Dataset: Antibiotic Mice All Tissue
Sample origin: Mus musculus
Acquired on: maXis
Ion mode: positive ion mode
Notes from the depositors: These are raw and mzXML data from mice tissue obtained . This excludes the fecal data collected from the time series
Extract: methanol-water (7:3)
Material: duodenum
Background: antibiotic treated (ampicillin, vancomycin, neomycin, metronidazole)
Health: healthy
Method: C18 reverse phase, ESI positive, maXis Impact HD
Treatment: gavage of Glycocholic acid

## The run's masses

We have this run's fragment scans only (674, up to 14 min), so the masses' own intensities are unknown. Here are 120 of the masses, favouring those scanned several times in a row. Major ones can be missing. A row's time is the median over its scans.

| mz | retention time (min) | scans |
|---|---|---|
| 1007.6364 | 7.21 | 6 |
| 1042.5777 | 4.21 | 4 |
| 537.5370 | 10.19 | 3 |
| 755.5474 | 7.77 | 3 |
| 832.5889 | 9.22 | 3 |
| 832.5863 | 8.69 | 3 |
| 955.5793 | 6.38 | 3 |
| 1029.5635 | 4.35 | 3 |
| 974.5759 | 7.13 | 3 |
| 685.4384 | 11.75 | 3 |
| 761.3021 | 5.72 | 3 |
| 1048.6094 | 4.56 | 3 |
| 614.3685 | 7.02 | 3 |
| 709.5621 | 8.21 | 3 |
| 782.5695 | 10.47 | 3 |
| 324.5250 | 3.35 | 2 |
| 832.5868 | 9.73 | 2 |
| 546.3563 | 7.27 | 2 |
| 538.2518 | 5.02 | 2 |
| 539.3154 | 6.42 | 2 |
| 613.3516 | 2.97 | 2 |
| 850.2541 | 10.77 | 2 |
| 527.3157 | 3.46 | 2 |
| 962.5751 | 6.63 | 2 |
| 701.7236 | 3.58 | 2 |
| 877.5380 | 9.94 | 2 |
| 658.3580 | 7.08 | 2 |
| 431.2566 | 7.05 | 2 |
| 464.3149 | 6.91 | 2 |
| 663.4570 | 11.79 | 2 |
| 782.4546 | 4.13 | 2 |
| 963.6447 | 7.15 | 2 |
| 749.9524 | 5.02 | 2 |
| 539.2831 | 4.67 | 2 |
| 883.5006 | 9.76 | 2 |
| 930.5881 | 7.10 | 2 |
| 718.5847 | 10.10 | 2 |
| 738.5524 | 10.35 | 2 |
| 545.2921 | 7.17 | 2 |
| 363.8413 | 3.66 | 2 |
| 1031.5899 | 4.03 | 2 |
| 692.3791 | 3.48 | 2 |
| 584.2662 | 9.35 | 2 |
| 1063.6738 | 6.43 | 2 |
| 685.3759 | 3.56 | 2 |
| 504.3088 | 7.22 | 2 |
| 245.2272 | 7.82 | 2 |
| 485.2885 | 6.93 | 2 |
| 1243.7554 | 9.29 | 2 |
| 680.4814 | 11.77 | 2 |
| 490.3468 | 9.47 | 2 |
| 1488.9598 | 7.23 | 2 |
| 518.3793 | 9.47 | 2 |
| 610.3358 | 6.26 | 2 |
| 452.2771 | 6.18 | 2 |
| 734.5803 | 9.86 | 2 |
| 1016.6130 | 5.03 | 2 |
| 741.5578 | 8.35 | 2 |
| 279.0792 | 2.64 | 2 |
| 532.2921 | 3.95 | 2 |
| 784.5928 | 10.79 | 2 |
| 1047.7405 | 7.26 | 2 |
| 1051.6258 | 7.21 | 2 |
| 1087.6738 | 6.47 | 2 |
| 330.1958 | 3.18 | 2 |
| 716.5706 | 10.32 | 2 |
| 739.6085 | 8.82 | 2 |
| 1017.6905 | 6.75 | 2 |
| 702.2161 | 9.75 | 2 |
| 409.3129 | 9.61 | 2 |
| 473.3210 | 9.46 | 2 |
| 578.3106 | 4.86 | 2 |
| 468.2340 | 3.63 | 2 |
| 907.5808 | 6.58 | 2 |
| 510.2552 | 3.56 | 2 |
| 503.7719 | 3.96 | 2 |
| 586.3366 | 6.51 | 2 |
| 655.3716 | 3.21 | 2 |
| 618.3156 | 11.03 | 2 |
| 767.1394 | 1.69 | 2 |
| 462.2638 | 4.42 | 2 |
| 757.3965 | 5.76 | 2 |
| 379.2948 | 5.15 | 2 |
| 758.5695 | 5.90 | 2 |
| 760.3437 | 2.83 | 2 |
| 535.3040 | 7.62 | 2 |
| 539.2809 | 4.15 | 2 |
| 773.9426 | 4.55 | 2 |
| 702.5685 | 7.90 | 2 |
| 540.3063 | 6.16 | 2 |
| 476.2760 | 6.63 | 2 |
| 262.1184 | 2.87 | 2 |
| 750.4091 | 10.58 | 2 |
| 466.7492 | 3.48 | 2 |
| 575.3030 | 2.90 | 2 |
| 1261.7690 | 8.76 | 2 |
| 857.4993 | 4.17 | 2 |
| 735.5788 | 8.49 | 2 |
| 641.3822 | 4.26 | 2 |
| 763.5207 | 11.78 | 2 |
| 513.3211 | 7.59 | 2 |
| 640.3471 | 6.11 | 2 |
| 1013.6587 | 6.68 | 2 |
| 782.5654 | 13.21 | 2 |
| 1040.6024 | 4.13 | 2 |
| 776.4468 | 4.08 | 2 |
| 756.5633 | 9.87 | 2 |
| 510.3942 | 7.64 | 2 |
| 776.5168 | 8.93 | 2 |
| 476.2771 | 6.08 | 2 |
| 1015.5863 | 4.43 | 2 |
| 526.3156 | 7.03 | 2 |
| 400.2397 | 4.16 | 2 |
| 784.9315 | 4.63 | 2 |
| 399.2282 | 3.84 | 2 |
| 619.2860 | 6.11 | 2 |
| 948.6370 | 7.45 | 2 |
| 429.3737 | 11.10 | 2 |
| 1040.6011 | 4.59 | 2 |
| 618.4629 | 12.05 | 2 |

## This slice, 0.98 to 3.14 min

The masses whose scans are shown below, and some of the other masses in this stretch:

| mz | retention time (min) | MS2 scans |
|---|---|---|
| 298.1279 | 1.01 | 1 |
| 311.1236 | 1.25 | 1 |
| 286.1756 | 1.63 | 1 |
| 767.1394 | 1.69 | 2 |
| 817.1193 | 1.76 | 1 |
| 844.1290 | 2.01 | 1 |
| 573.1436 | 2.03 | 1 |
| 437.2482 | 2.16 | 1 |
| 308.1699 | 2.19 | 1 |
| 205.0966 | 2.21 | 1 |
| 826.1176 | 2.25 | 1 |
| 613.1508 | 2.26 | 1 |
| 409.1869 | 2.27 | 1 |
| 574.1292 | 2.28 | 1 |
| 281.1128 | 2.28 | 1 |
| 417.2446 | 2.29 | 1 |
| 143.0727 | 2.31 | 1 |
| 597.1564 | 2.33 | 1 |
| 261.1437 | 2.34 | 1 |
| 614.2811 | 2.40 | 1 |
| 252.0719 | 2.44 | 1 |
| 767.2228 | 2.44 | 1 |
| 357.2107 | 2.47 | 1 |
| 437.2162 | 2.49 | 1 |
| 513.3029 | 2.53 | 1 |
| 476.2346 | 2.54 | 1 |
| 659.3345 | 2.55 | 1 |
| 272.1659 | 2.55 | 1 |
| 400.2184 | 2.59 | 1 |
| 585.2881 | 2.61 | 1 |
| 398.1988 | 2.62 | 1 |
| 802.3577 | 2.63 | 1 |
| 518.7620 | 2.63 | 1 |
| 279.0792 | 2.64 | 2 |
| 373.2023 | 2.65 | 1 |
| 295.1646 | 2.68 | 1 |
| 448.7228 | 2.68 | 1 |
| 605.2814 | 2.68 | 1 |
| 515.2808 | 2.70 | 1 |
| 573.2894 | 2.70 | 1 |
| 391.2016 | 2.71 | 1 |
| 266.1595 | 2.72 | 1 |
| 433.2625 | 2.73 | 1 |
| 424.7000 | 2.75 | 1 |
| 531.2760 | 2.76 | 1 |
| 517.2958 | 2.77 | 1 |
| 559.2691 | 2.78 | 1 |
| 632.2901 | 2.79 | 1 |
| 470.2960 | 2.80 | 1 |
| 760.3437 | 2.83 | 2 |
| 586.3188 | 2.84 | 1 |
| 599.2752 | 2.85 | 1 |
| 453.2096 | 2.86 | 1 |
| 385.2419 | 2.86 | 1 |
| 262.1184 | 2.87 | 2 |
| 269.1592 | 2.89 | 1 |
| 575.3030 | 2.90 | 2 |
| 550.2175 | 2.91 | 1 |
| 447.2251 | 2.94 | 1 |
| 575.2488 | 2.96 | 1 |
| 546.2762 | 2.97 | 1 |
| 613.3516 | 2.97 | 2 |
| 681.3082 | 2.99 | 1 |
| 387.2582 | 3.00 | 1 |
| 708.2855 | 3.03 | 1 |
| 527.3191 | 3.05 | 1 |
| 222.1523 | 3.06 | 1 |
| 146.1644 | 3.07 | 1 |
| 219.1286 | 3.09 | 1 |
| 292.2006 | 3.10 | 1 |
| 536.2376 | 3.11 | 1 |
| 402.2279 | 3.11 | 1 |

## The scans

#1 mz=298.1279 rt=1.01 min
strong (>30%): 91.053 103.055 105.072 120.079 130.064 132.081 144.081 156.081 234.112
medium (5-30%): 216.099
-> C14H20NO6+; most likely C14H19NO6 as [M+H]+. No structure assigned.
Peak assignments: 91.053 = C7H7+; 103.055 = C8H7+; 105.072 = C8H9+; 130.064 = C9H8N+; 132.081 = C9H10N+; 144.081 = C10H10N+; 156.081 = C11H10N+; 234.112 = C13H16NO3+ (CH2O2 + H2O lost)
Ranked candidates for C14H19NO6 [M+H]+: O=C(O)C(Cc1ccccc1)NCC1(O)OCC(O)C1O (0.28); O=CC(NC(Cc1ccccc1)C(=O)O)C(O)C(O)CO (in silico) (0.05); O=C(O)C(Cc1ccccc1)N=CC(O)C(O)C(O)CO (in silico) (0.03); other (0.64)

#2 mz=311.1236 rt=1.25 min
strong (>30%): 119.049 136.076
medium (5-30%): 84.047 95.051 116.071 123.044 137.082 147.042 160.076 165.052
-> C14H19N2O6+; most likely C14H18N2O6 as [M+H]+. No structure assigned.
Peak assignments: 116.071 = C5H10NO2+; 119.049 = C8H7O+; 123.044 = C7H7O2+; 136.076 = C8H10NO+; 147.042 = C4H7N2O4+; 160.076 = C10H10NO+; 165.052 = C4H9N2O5+
Ranked candidates for C14H18N2O6 [M+H]+: Glutamyltyrosine, NC(CCC(=O)NC(Cc1ccc(O)cc1)C(=O)O)C(=O)O (0.24); tyrosylglutamic acid, NC(Cc1ccc(O)cc1)C(=O)NC(CCC(=O)O)C(=O)O (0.07); alpha-Glutamyl-Tyrosine, NC(CCC(=O)O)C(=O)NC(Cc1ccc(O)cc1)C(=O)O (0.04); other (0.65)

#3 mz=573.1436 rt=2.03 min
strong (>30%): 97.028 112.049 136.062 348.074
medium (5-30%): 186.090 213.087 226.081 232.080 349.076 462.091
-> C19H25N8O11P, [M+H]+: Nc1ccn(C2OC(CO)C(OP(=O)(O)OCC3OC(n4cnc5c(N)ncnc54)C(O)C3O)C2O)c(=O)n1 or an isomer (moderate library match).
Peak assignments: 97.028 = C5H5O2+

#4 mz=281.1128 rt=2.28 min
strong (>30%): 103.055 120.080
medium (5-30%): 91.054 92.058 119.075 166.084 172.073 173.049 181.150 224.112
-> C13H17N2O5+; most likely C13H16N2O5 as [M+H]+. No structure assigned.
Peak assignments: 91.054 = C7H7+; 103.055 = C8H7+; 120.080 = C8H10N+
Ranked candidates for C13H16N2O5 [M+H]+: H-phe-asp-oh, NC(Cc1ccccc1)C(=O)NC(CC(=O)O)C(=O)O (0.29); Asp-Phe, NC(CC(=O)O)C(=O)NC(Cc1ccccc1)C(=O)O (0.10); other (0.61)

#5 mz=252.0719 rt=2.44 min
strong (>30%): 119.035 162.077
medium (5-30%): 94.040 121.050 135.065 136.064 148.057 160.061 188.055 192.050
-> [M+H]+ of C9H9N5O4; best candidate, uncertain: 2-(9H-purin-6-ylamino)butanedioic acid, O=C(O)CC(Nc1ncnc2[nH]cnc12)C(=O)O.
Peak assignments: 94.040 = C4H4N3+; 135.065 = C6H7N4+; 162.077 = C7H8N5+ (C2H2O4 lost); 188.055 = C8H6N5O+ (CH2O2 + H2O lost); 192.050 = C7H6N5O2+ (C2H4O2 lost)
Ranked candidates for C9H9N5O4 [M+H]+: 2-(9H-purin-6-ylamino)butanedioic acid, O=C(O)CC(Nc1ncnc2[nH]cnc12)C(=O)O (0.50); O=C(O)CC(N=c1ncnc2[nH][nH]cc1-2)C(=O)O (in silico) (0.04); other (0.46)

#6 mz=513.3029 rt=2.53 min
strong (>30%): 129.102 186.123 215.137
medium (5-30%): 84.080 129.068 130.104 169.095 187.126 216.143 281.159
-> C23H41N6O7+; most likely C23H40N6O7 as [M+H]+. No structure assigned. This scan alone may not settle the call.
Peak assignments: 84.080 = C5H10N+; 129.068 = C10H9+; 129.102 = C6H13N2O+; 186.123 = C8H16N3O2+
Ranked candidates for C23H40N6O7 [M+H]+: CC(=O)NC(C)C(=O)NCC(=O)NC(CCCCN)C(=O)N1CCCC1C(=O)NC(C(=O)O)C(C)C (in silico) (0.10); other (0.90)

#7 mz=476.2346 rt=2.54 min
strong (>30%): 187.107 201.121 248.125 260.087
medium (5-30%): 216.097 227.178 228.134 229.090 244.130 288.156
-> No confident formula. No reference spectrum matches.

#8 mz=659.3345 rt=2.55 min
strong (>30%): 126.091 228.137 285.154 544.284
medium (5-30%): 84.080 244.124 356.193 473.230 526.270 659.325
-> Best ion formula, uncertain: C27H47N8O11+. This ion alone may not settle the call.
Peak assignments: 84.080 = C5H10N+; 126.091 = C7H12NO+; 244.124 = C5H18N5O6+

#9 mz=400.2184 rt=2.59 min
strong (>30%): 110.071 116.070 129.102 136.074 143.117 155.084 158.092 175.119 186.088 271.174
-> Mass differences fit C5H7NO3 to 271.174. Fragments with one fitting formula: 116.070 C5H10NO2+. No confident formula. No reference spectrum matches.

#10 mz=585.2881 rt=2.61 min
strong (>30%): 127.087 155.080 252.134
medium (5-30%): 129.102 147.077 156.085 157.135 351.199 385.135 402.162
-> Best ion formula, uncertain: C25H41N6O10+. This scan alone may not settle the call.
Peak assignments: 127.087 = C6H11N2O+; 129.102 = C6H13N2O+; 147.077 = C5H11N2O3+; 157.135 = C8H17N2O+; 252.134 = C12H18N3O3+; 402.162 = C15H24N5O8+
Ranked candidates for C25H40N6O10 [M+H]+: CC(C)C(NC(=O)C1CCCN1C(=O)C1CCCN1C(=O)CN)C(=O)NC(CO)C(=O)NC(CCC(=O)O)C(=O)O (in silico) (0.12); other (0.88)

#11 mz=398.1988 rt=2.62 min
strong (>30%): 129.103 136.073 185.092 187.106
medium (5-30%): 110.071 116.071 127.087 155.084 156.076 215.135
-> Fragments with one fitting formula: 116.071 C5H10NO2+. No confident formula. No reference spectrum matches.

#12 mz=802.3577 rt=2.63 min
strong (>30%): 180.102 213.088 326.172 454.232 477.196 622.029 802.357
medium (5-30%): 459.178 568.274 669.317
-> No confident formula. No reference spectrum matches.

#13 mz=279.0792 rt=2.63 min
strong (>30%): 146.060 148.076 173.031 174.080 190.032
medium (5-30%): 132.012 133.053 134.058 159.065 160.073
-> Likely O=C(O)C1CSC(Cc2c[nH]c3ccc(O)cc23)N1 (C13H14N2O3S, [M+H]+).
Peak assignments: 132.012 = C4H6NO2S+ from *C1NC(C(=O)O)CS1; 146.060 = C9H8NO+ from *Cc1c[nH]c2ccc(O)cc12; 148.076 = C9H10NO+ from *Cc1c[nH]c2ccc(O)cc12; 190.032 = C10H8NOS+ (C3H7NO2 lost)
Ranked candidates for C13H14N2O3S [M+H]+: O=C(O)C1CSC(Cc2c[nH]c3ccc(O)cc23)N1 (0.72); other (0.28)

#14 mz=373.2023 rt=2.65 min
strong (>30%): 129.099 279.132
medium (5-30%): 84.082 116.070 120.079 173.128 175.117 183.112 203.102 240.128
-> Fragments with one fitting formula: 116.070 C5H10NO2+, 84.082 C5H10N+. No confident formula. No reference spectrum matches.

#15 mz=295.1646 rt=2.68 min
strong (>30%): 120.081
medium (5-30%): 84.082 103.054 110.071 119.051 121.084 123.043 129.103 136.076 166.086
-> C15H23N2O4+; most likely C15H22N2O4 as [M+H]+. No structure assigned.
Peak assignments: 84.082 = C5H10N+; 103.054 = C8H7+; 120.081 = C8H10N+; 123.043 = C7H7O2+; 129.103 = C6H13N2O+; 136.076 = C8H10NO+; 166.086 = C9H12NO2+
Ranked candidates for C15H22N2O4 [M+H]+: 2-(6-aminohexanoylamino)-3-(4-hydroxyphenyl)propanoic acid, NCCCCCC(=O)NC(Cc1ccc(O)cc1)C(=O)O (0.14); H-Leu-Tyr-OH, CC(C)CC(N)C(=O)NC(Cc1ccc(O)cc1)C(=O)O (0.13); Ile-Tyr, CCC(C)C(N)C(=O)NC(Cc1ccc(O)cc1)C(=O)O (0.04); other (0.69)

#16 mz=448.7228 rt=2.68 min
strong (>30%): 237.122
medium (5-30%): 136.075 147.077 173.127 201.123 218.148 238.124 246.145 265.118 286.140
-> No confident formula. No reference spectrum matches.

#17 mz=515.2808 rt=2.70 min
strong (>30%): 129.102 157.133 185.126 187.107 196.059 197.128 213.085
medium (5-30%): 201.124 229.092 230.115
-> No confident formula. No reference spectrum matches.

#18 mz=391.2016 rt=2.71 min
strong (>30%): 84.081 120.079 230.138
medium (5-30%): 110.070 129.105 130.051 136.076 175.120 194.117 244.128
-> Fragments with one fitting formula: 84.081 C5H10N+. Possible markers: 84.081 (lysine or pipecolate immonium). No confident formula. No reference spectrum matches.

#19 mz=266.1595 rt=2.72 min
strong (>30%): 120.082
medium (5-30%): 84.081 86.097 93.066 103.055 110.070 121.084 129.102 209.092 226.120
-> Mass differences fit C6H12O6 to 86.097. Fragments with one fitting formula: 86.097 C5H12N+, 84.081 C5H10N+. Tentative formulas, best first: C11H24NO6+, score 0.20. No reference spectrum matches.

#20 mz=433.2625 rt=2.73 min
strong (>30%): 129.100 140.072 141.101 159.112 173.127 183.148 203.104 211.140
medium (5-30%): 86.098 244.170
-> Fragments with one fitting formula: 86.098 C5H12N+. Possible markers: 86.098 (leucine or isoleucine immonium). No confident formula. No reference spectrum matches.

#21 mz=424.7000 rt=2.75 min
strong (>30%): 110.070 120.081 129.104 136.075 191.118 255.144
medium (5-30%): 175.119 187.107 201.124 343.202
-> No confident formula. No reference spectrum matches.

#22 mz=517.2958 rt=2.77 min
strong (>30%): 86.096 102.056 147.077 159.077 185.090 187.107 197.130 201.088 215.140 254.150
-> Fragments with one fitting formula: 102.056 C4H8NO2+, 86.096 C5H12N+. Possible markers: 86.096 (leucine or isoleucine immonium). No confident formula. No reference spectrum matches.

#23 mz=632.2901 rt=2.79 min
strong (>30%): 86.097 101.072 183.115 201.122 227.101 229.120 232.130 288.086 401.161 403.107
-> Fragments with one fitting formula: 101.072 C4H9N2O+, 86.097 C5H12N+. Possible markers: 86.097 (leucine or isoleucine immonium). No confident formula. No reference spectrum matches.

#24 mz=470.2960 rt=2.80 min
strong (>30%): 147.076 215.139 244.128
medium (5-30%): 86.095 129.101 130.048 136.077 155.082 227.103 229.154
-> C22H40N5O6+; most likely C22H39N5O6 as [M+H]+. No structure assigned. This scan alone may not settle the call.
Peak assignments: 86.095 = C5H12N+; 136.077 = C8H10NO+; 147.076 = C5H11N2O3+; 155.082 = C7H11N2O2+; 215.139 = C10H19N2O3+; 227.103 = C10H15N2O4+; 229.154 = C11H21N2O3+

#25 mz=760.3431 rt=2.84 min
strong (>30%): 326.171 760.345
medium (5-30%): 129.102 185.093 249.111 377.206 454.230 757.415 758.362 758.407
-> No confident formula. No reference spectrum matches.

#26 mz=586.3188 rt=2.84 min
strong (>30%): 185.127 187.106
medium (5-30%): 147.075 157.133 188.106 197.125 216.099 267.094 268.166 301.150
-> C25H44N7O9+; most likely C25H43N7O9 as [M+H]+. No structure assigned. Likely class: Polypeptides.
Peak assignments: 157.133 = C8H17N2O+; 197.125 = C5H17N4O4+; 268.166 = C13H22N3O3+

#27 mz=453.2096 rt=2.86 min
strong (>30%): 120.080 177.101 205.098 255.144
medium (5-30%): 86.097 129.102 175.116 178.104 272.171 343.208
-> Mass differences fit C12H20O10 to 129.102. Fragments with one fitting formula: 86.097 C5H12N+. No confident formula. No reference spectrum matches.

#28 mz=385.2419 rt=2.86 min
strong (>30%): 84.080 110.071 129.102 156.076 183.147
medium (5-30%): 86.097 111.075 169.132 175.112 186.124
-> Fragments with one fitting formula: 86.097 C5H12N+, 84.080 C5H10N+. Possible markers: 86.097 (leucine or isoleucine immonium), 84.080 (lysine or pipecolate immonium). No confident formula. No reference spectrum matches.

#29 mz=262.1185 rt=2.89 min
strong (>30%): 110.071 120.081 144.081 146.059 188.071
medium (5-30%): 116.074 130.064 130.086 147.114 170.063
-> C13H16N3O3+; most likely C13H15N3O3 as [M+H]+. No structure assigned. Likely class: Carboxylic acids and derivatives.
Peak assignments: 110.071 = C5H8N3+; 120.081 = C8H10N+; 130.064 = C9H8N+; 130.086 = C6H12NO2+; 144.081 = C10H10N+; 146.059 = C9H8NO+; 188.071 = C11H10NO2+ (C2H6N2O lost)
Ranked candidates for C13H15N3O3 [M+H]+: Glycyl-tryptophan, NCC(=O)NC(Cc1c[nH]c2ccccc12)C(=O)O (0.44); other (0.56)

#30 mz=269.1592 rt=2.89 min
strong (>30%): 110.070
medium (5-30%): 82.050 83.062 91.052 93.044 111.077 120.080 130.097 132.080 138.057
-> Best ion formula, uncertain: C12H21N4O3+. Likely class: Carboxylic acids and derivatives.
Peak assignments: 83.062 = C4H7N2+; 91.052 = C2H7N2O2+; 93.044 = C5H5N2+; 110.070 = C5H8N3+; 120.080 = C8H10N+; 130.097 = C5H12N3O+; 132.080 = C9H10N+; 138.057 = C7H8NO2+
Ranked candidates for C12H20N4O3 [M+H]+: Histidinyl-Leucine, CC(C)CC(NC(=O)C(N)Cc1c[nH]cn1)C(=O)O (0.08); 2-(6-aminohexanoylamino)-3-(1H-imidazol-5-yl)propanoic acid, NCCCCCC(=O)NC(Cc1cnc[nH]1)C(=O)O (0.03); other (0.89)

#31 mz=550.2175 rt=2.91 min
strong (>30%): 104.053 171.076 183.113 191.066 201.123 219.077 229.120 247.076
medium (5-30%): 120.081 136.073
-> No confident formula. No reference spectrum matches.

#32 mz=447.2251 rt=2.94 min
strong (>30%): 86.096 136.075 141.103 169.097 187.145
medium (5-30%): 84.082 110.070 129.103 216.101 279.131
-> Fragments with one fitting formula: 86.096 C5H12N+, 84.082 C5H10N+. Possible markers: 86.096 (leucine or isoleucine immonium), 84.082 (lysine or pipecolate immonium). No confident formula. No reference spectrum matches.

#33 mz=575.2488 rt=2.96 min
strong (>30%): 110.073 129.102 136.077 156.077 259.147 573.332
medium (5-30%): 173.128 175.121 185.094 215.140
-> No confident formula. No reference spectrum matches.

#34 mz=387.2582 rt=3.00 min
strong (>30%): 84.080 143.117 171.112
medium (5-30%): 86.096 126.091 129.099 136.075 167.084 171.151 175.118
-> Fragments with one fitting formula: 86.096 C5H12N+, 84.080 C5H10N+. Possible markers: 84.080 (lysine or pipecolate immonium). No confident formula. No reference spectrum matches.

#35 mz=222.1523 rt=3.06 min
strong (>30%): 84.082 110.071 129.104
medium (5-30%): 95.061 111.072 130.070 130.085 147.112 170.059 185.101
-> Fragments with one fitting formula: 84.082 C5H10N+. Possible markers: 84.082 (lysine or pipecolate immonium). No confident formula. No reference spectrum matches.

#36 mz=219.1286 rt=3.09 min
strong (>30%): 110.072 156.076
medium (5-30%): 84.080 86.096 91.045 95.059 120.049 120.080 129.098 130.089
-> Fragments with one fitting formula: 86.096 C5H12N+, 84.080 C5H10N+. Possible markers: 84.080 (lysine or pipecolate immonium). No confident formula. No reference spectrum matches.

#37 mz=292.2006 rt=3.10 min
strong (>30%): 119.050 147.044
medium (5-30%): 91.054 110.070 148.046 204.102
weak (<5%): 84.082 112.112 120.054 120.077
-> C16H26N3O2+; most likely C16H25N3O2 as [M+H]+. No structure assigned.
Peak assignments: 84.082 = C5H10N+; 91.054 = C7H7+; 110.070 = C5H8N3+; 119.050 = C8H7O+; 147.044 = C9H7O2+; 204.102 = C12H14NO2+ (C4H12N2 lost)
Ranked candidates for C16H25N3O2 [M+H]+: p-Coumaroyl spermidine, NCCCNCCCCNC(=O)C=Cc1ccc(O)cc1 (0.18); NCCCCNCCCNC(=O)C=Cc1ccc(O)cc1 (in silico) (0.16); other (0.66)

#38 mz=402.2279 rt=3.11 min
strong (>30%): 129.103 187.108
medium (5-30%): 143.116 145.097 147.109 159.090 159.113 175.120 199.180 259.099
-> No confident formula. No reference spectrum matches.

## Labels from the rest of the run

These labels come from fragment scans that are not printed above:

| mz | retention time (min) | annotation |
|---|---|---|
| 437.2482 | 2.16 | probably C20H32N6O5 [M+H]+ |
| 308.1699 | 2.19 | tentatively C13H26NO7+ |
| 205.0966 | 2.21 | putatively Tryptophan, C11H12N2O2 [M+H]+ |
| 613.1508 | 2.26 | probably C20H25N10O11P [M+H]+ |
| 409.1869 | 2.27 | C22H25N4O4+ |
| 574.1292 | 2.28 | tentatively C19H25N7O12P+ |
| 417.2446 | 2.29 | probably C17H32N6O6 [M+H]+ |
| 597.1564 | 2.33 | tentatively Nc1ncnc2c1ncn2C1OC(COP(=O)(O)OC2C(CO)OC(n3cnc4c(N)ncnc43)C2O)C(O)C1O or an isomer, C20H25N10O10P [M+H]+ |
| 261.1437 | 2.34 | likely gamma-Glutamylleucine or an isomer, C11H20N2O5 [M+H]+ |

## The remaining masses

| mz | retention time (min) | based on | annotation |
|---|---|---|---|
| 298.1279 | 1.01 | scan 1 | probably C14H19NO6 [M+H]+ |
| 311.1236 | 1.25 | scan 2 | probably C14H18N2O6 [M+H]+ |
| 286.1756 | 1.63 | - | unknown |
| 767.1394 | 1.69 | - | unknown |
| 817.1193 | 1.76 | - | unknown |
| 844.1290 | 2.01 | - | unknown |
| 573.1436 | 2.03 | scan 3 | tentatively Nc1ccn(C2OC(CO)C(OP(=O)(O)OCC3OC(n4cnc5c(N)ncnc54)C(O)C3O)C2O)c(=O)n1 or an isomer, C19H25N8O11P [M+H]+ |
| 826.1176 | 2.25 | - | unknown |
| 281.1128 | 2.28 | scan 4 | probably C13H16N2O5 [M+H]+ |
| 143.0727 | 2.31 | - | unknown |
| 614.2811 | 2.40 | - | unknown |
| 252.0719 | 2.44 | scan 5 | tentatively 2-(9H-purin-6-ylamino)butanedioic acid, C9H9N5O4 [M+H]+ |
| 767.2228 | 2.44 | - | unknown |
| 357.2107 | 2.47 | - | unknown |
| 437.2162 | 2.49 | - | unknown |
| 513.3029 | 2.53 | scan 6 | probably C23H40N6O7 [M+H]+ |
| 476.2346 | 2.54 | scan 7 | unknown |
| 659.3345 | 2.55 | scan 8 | tentatively C27H47N8O11+ |
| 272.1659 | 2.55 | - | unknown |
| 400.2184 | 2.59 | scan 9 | unknown |
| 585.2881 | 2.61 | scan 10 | tentatively C25H41N6O10+ |
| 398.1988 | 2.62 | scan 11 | unknown |
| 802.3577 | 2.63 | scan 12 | unknown |
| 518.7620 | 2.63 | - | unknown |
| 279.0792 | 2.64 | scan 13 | likely O=C(O)C1CSC(Cc2c[nH]c3ccc(O)cc23)N1, C13H14N2O3S [M+H]+ |
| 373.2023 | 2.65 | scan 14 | unknown |
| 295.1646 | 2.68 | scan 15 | probably C15H22N2O4 [M+H]+ |
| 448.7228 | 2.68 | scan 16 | unknown |
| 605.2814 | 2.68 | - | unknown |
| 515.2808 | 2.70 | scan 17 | unknown |
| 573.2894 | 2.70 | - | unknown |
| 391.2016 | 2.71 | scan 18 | unknown |
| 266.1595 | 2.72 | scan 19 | unknown |
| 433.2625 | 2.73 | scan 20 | unknown |
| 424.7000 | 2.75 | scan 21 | unknown |
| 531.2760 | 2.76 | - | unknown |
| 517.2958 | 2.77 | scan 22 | unknown |
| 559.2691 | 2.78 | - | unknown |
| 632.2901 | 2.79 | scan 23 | unknown |
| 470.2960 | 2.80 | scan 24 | probably C22H39N5O6 [M+H]+ |
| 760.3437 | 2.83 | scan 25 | unknown |
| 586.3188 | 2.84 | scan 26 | probably C25H43N7O9 [M+H]+ |
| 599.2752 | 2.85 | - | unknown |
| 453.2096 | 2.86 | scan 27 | unknown |
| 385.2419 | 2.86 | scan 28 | unknown |
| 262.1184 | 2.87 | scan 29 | probably C13H15N3O3 [M+H]+ |
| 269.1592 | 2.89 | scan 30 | tentatively C12H21N4O3+ |
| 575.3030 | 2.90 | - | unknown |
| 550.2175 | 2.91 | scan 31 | unknown |
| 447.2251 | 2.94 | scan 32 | unknown |
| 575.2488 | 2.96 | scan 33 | unknown |
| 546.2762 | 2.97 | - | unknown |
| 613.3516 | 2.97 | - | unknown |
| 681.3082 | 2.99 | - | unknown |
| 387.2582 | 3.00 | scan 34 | unknown |
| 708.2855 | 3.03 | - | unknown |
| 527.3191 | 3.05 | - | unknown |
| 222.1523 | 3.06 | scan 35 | unknown |
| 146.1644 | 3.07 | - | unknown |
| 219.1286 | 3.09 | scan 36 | unknown |
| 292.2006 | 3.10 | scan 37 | probably C16H25N3O2 [M+H]+ |
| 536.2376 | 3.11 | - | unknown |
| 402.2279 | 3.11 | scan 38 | unknown |